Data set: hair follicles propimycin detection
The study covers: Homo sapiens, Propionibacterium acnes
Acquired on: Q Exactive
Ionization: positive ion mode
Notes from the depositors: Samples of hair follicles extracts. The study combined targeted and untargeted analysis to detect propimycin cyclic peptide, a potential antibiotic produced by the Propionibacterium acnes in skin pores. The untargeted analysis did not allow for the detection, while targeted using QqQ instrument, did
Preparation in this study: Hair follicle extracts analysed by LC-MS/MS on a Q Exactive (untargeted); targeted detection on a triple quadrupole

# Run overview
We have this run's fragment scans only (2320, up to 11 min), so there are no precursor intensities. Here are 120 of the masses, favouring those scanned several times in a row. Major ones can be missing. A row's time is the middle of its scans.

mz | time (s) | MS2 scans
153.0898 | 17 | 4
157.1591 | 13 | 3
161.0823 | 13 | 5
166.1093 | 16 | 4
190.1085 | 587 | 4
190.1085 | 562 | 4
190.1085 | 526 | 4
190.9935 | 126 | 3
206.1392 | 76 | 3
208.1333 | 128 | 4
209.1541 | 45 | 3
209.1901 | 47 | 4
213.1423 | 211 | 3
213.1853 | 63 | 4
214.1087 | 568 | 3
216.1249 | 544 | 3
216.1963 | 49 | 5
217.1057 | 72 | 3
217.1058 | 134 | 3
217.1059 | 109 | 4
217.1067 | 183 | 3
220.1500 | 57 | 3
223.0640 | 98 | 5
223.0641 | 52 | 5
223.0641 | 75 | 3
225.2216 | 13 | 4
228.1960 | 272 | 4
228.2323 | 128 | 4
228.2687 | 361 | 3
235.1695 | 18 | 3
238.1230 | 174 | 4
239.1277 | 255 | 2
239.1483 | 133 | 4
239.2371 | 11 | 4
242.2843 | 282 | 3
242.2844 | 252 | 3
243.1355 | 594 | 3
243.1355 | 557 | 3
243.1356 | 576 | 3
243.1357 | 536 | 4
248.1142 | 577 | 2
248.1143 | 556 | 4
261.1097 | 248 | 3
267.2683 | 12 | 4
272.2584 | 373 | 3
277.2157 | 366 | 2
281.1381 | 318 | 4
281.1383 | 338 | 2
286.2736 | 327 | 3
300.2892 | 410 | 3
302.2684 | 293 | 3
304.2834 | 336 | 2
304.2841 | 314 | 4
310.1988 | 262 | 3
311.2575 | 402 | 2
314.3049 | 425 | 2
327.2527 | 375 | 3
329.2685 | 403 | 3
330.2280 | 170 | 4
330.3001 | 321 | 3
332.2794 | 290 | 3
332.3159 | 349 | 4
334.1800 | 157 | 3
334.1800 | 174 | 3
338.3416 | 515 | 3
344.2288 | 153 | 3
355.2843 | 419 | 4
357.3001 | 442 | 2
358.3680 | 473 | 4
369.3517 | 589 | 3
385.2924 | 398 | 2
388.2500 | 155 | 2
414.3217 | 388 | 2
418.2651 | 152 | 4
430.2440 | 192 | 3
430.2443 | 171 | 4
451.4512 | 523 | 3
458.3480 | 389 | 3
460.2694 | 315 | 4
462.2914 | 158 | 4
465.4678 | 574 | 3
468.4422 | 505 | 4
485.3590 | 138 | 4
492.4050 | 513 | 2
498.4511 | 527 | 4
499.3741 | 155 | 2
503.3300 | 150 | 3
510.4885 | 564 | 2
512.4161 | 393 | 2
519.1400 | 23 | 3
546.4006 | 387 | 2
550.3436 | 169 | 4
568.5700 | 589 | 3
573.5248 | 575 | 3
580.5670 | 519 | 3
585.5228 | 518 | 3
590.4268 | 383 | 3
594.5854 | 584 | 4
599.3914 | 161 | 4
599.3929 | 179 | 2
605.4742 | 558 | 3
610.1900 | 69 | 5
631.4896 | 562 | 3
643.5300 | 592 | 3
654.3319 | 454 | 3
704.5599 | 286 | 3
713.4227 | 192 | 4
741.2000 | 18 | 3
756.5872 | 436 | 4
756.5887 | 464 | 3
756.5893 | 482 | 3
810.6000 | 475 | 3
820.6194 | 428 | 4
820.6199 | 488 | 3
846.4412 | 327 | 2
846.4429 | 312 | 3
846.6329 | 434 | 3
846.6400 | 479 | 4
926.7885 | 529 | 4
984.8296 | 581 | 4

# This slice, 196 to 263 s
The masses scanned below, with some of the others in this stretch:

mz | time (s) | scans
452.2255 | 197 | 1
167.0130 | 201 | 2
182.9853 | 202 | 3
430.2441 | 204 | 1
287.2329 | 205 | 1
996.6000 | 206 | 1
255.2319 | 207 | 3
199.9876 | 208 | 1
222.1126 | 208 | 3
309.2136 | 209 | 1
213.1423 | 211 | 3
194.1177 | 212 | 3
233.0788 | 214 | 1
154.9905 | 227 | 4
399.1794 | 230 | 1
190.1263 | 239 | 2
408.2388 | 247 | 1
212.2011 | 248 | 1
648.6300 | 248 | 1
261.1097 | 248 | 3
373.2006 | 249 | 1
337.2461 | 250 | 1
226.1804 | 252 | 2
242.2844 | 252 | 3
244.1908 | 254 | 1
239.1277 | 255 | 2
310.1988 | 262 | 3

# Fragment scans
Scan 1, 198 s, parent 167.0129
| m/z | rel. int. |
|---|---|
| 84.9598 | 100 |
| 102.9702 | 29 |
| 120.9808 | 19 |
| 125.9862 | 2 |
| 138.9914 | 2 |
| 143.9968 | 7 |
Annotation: Likely inorganic or metal-containing ion.

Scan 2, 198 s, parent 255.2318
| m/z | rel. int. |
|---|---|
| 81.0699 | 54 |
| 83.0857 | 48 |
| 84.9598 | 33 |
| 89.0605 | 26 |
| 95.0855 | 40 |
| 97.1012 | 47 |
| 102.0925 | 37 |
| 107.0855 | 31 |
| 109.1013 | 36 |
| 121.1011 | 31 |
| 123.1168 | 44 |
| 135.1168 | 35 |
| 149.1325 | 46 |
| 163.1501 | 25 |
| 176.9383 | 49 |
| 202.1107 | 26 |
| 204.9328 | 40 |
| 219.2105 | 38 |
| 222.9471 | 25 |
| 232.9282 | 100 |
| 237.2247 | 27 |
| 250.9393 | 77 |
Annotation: The ion is C16H31O2+. Some main peaks are unassigned, so the spectrum may be mixed.

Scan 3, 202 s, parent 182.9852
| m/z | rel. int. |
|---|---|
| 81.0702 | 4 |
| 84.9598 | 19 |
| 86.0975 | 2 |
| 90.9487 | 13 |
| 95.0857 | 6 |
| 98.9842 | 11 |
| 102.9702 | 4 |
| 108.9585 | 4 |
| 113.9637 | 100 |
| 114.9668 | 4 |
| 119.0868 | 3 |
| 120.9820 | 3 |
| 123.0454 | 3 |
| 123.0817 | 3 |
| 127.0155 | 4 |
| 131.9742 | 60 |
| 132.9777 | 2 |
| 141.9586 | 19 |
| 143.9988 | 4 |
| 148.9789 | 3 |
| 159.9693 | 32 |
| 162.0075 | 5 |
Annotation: Likely inorganic or metal-containing ion.

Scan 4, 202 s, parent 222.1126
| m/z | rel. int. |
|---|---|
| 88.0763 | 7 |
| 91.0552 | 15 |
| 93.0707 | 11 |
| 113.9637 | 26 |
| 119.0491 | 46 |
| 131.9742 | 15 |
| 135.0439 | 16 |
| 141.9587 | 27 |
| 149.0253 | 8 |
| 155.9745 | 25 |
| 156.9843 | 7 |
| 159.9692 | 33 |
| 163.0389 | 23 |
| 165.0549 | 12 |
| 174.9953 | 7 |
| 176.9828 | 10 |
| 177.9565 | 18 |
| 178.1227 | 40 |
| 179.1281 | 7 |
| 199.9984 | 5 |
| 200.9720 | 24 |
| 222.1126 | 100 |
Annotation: Tentative composition C12H16NO3+.

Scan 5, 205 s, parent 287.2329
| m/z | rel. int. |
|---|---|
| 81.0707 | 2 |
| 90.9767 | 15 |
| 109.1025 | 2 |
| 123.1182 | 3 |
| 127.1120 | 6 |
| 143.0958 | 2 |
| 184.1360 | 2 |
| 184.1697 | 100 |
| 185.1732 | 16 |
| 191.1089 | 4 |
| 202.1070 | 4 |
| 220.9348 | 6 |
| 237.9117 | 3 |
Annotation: Tentative composition C18H32NaO+. Another ion of the same compound would help confirm this. Some main peaks are unassigned, so the spectrum may be mixed.

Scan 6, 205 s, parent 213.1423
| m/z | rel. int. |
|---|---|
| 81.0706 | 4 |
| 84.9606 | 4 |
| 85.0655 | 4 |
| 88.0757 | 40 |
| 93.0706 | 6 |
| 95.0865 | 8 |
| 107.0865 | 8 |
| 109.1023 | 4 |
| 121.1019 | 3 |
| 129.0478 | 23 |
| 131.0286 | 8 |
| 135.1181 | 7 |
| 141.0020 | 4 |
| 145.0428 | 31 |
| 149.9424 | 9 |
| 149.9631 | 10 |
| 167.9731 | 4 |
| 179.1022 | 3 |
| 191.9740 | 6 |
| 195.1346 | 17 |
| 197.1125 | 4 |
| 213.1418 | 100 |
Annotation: Small ions: 121.1019 C9H13+, 107.0865 C8H11+, 95.0865 C7H11+, 93.0706 C7H9+, 81.0706 C6H9+. Formula: undetermined. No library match.

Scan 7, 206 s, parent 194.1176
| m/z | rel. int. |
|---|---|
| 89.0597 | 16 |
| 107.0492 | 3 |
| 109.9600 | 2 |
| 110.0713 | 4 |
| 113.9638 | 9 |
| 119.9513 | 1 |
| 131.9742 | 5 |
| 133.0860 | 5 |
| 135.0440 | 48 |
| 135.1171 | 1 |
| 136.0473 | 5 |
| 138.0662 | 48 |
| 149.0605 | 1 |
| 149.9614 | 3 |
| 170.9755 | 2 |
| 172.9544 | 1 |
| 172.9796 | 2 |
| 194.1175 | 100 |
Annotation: The ion is C11H16NO2+.

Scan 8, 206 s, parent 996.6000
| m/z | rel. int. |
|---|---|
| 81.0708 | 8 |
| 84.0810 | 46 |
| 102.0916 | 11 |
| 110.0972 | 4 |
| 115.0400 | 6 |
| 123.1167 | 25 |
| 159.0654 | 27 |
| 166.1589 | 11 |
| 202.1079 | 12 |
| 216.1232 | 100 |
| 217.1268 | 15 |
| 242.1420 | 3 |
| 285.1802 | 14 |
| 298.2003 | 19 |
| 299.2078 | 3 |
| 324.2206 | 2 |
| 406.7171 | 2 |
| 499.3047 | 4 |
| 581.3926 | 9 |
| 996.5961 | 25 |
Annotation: Small ions: 166.1589 C11H20N+, 123.1167 C9H15+, 115.0400 C5H7O3+, 102.0916 C5H12NO+, 84.0810 C5H10N+, 81.0708 C6H9+. Formula: undetermined. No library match.

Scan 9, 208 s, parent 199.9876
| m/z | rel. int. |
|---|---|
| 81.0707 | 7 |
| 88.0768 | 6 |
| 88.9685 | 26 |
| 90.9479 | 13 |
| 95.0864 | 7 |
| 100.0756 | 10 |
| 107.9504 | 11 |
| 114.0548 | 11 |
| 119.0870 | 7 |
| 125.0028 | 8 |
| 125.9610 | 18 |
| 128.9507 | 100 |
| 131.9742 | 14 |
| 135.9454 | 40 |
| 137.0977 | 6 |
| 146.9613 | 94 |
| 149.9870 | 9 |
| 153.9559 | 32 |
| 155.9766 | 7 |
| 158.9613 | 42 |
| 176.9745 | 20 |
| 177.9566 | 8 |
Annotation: Likely inorganic or metal-containing ion.

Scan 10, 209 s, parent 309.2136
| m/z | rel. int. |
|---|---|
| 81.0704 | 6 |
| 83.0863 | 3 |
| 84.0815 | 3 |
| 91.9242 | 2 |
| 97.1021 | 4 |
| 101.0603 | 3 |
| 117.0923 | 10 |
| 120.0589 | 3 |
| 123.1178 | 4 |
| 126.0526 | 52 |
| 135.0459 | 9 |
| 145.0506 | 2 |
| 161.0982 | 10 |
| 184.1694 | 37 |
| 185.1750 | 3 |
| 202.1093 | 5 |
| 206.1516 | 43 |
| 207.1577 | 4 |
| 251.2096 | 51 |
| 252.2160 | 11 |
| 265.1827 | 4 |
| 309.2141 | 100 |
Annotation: [M+Na]+ of C15H30N2O3; best candidate, uncertain: carboxymethyl-dimethyl-[3-(octanoylamino)propyl]azanium, CCCCCCCC(=O)NCCC[N+](C)(C)CC(=O)[O-].
Chance of each structure for C15H30N2O3 [M+Na]+:
  carboxymethyl-dimethyl-[3-(octanoylamino)propyl]azanium, CCCCCCCC(=O)NCCC[N+](C)(C)CC(=O)[O-] (0.69)
  other (0.31)
Peak formulas, by exact mass:
  m/z 309.2141 precursor
  m/z 251.2096 C13H28N2NaO+
  m/z 206.1516 C11H21NNaO+
  m/z 184.1694 C11H22NO+
  m/z 126.0526 C4H9NNaO2+
  m/z 123.1178 C9H15+
  m/z 101.0603 C5H9O2+
  m/z 97.1021 C7H13+
  m/z 84.0815 C5H10N+
  m/z 83.0863 C6H11+
  m/z 81.0704 C6H9+

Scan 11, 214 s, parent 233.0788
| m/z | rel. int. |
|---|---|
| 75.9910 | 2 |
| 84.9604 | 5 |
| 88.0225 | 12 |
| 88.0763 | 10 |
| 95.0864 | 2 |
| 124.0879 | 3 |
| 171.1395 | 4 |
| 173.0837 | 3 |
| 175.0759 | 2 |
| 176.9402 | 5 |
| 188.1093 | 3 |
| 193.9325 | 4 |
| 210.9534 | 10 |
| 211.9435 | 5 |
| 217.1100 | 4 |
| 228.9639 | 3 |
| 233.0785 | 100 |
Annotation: Tentative composition C11H14NaO4+. This scan alone may not settle the call.

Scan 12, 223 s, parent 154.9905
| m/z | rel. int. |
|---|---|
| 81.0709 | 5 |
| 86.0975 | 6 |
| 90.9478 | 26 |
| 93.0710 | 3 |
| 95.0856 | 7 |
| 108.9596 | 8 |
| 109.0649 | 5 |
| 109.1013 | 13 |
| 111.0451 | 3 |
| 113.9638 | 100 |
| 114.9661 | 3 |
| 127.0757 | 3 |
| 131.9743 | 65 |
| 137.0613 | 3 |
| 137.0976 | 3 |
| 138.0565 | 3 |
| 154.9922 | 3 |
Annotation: Probably not a sample metabolite as such: iron adduct ion, FeC4H7N2O+.

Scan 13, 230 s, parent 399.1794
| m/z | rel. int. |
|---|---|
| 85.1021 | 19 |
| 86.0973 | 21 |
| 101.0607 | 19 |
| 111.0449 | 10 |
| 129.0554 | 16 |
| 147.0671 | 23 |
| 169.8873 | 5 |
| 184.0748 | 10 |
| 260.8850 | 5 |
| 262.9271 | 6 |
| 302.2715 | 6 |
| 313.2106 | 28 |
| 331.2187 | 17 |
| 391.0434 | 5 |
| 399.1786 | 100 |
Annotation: Small ions: 129.0554 C6H9O3+, 111.0449 C6H7O2+, 101.0607 C5H9O2+, 86.0973 C5H12N+, 85.1021 C6H13+. Formula: undetermined. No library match.

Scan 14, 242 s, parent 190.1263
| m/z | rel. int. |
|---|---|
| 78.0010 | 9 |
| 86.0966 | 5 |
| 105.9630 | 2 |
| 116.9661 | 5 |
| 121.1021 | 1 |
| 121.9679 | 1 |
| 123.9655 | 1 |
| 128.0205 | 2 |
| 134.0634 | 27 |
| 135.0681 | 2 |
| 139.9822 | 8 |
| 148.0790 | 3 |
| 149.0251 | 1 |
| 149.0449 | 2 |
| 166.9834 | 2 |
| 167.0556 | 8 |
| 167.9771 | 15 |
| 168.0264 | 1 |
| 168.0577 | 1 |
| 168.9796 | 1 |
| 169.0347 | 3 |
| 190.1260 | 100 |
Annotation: C9H20NOS+; most likely C9H19NOS as [M+H]+. No structure assigned.
Peak formulas, by exact mass:
  m/z 190.1260 precursor
  m/z 148.0790 C6H14NOS+
  m/z 134.0634 C5H12NOS+
  m/z 86.0966 C5H12N+
  m/z 78.0010 CH4NOS+

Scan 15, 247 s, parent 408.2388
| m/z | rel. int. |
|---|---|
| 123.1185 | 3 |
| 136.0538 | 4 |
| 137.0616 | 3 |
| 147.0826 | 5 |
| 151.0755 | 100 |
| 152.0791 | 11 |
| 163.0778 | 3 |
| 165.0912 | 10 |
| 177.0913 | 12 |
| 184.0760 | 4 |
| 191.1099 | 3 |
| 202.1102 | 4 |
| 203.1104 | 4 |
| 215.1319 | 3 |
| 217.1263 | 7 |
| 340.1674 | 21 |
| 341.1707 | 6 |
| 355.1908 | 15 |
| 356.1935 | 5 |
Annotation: [M+NH4]+ of C22H30O6; best candidate, uncertain: 2,3-bis[(3,4-dimethoxyphenyl)methyl]butane-1,4-diol, COc1ccc(CC(CO)C(CO)Cc2ccc(OC)c(OC)c2)cc1OC.
Chance of each structure for C22H30O6 [M+NH4]+:
  2,3-bis[(3,4-dimethoxyphenyl)methyl]butane-1,4-diol, COc1ccc(CC(CO)C(CO)Cc2ccc(OC)c(OC)c2)cc1OC (0.51)
  other (0.49)
Peak formulas, by exact mass:
  m/z 355.1908 C22H27O4+
  m/z 340.1674 C21H24O4+•
  m/z 184.0760 C12H10NO+
  m/z 177.0913 C11H13O2+
  m/z 165.0912 C10H13O2+
  m/z 151.0755 C9H11O2+

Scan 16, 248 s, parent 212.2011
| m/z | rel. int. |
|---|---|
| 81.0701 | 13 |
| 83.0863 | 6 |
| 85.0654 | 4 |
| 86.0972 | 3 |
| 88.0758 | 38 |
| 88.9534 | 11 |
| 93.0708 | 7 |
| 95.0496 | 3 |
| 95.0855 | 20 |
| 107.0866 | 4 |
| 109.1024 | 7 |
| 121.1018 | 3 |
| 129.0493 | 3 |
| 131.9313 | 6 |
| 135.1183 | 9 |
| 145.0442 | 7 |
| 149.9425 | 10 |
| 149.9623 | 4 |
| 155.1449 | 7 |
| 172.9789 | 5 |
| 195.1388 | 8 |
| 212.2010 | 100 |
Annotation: C13H26NO+; most likely C13H25NO as [M+H]+. No structure assigned.
Peak formulas, by exact mass:
  m/z 212.2010 precursor
  m/z 95.0855 C7H11+
  m/z 95.0496 C6H7O+
  m/z 93.0708 C7H9+
  m/z 88.0758 C4H10NO+
  m/z 86.0972 C5H12N+
  m/z 85.0654 C5H9O+
  m/z 83.0863 C6H11+
  m/z 81.0701 C6H9+

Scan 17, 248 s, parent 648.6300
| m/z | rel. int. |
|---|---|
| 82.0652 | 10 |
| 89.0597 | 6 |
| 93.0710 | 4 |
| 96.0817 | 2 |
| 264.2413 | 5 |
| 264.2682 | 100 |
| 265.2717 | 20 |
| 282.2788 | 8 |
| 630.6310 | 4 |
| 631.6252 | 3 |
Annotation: Cer 18:1;O2/24:1, C42H81NO3, [M+H]+; ceramide by its class-specific fragments. Double-bond positions are not determined.
Peak formulas, by exact mass:
  m/z 282.2788 C18H36NO+
  m/z 264.2682 C18H34N+
  m/z 82.0652 C5H8N+

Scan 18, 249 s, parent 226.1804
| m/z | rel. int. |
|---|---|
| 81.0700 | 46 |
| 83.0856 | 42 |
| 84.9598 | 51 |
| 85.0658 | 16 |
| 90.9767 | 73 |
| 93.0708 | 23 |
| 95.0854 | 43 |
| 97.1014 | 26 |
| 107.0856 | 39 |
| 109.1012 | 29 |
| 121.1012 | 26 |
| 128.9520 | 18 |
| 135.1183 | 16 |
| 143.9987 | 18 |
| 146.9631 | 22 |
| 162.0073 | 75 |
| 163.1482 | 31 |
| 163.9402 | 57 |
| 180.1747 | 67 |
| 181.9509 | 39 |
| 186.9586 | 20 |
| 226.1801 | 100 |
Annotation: Tentative composition C13H24NO2+.

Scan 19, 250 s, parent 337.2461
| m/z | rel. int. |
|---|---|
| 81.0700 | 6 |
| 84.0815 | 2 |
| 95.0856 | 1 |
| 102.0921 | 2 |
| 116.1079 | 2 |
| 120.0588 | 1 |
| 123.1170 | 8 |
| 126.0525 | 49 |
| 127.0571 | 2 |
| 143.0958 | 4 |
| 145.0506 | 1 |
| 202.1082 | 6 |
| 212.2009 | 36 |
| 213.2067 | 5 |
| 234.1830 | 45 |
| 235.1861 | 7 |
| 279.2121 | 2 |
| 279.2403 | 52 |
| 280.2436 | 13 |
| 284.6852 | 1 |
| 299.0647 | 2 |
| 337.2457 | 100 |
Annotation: Likely 2-[3-(decanoylamino)propyl-dimethylazaniumyl]acetate, CCCCCCCCCC(=O)NCCC[N+](C)(C)CC(=O)[O-] (C17H34N2O3, [M+Na]+).
Chance of each structure for C17H34N2O3 [M+Na]+:
  2-[3-(decanoylamino)propyl-dimethylazaniumyl]acetate, CCCCCCCCCC(=O)NCCC[N+](C)(C)CC(=O)[O-] (0.71)
  other (0.29)
Peak formulas, by exact mass:
  m/z 337.2457 precursor
  m/z 279.2403 C15H32N2NaO+ from *[N+](C)(C)CCCNC(=O)CCCCCCCCC
  m/z 234.1830 C13H25NNaO+
  m/z 212.2009 C13H26NO+ from *CCCNC(=O)CCCCCCCCC
  m/z 126.0525 C4H9NNaO2+
  m/z 123.1170 C9H15+
  m/z 81.0700 C6H9+

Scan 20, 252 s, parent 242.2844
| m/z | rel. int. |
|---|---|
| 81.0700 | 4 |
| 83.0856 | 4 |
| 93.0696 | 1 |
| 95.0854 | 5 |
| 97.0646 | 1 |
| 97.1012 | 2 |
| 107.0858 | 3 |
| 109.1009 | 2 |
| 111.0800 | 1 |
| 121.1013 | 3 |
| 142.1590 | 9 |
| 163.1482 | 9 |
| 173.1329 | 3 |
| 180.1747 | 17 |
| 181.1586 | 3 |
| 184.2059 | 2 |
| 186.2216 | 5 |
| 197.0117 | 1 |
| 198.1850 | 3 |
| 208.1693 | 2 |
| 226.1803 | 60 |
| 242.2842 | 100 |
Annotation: The ion is C16H36N+. This scan alone may not settle the call.

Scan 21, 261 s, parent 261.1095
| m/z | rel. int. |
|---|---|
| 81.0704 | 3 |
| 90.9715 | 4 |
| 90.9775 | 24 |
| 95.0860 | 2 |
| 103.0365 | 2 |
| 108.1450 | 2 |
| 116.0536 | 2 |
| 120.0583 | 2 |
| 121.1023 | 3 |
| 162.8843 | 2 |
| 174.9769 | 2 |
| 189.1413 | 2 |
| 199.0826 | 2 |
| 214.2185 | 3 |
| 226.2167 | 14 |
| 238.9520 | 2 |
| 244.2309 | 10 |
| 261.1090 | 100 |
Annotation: The ion is C13H18NaO4+. Another ion of the same compound would help confirm this.

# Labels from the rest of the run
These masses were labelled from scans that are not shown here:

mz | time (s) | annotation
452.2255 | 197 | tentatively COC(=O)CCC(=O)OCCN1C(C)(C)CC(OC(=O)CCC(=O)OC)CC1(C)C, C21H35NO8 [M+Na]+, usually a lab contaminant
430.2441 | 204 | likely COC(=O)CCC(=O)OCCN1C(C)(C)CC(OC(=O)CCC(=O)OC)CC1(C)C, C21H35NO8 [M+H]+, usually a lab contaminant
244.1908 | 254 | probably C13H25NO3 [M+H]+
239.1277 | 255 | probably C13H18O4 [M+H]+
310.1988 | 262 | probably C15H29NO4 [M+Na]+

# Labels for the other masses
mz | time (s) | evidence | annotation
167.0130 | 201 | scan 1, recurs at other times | probably an inorganic or metal-containing ion (perhaps background, or a peak's tail)
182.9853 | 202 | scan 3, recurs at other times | probably an inorganic or metal-containing ion (perhaps background, or a peak's tail)
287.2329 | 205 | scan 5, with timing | tentatively C18H32NaO+ (the spectrum may be mixed), though it may just be [M+H]+ of the molecule that gives 309.2136 (C15H30N2O3), usually a lab contaminant
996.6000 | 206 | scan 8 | unknown
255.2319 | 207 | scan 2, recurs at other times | probably C16H31O2+ (the spectrum may be mixed) (perhaps background, or a peak's tail)
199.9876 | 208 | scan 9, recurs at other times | probably an inorganic or metal-containing ion (perhaps background, or a peak's tail)
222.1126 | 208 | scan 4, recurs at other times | tentatively C12H16NO3+ (perhaps background, or a peak's tail)
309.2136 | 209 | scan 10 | tentatively carboxymethyl-dimethyl-[3-(octanoylamino)propyl]azanium, C15H30N2O3 [M+Na]+, usually a lab contaminant
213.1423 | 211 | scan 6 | unknown
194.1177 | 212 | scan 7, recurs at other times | probably C11H16NO2+ (perhaps background, or a peak's tail)
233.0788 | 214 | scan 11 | tentatively C11H14NaO4+
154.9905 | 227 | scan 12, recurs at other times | probably an iron adduct ion (perhaps background, or a peak's tail)
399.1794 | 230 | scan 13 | unknown
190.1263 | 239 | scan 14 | probably C9H19NOS [M+H]+
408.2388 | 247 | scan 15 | tentatively 2,3-bis[(3,4-dimethoxyphenyl)methyl]butane-1,4-diol, C22H30O6 [M+NH4]+
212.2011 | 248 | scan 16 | probably C13H25NO [M+H]+
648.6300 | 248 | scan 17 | Cer 18:1;O2/24:1, C42H81NO3 [M+H]+
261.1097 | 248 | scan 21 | probably C13H18NaO4+
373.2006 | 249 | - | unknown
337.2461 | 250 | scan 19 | likely 2-[3-(decanoylamino)propyl-dimethylazaniumyl]acetate, C17H34N2O3 [M+Na]+, usually a lab contaminant
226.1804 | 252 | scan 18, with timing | probably [M+H-H2O]+ of the molecule that gives 244.1908 (C13H25NO3)
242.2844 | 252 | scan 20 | probably C16H36N+

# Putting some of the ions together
- At 254 s, 2 masses probably come from one molecule, C13H25NO3: 244.1908 [M+H]+ and 226.1804 [M+H-H2O]+.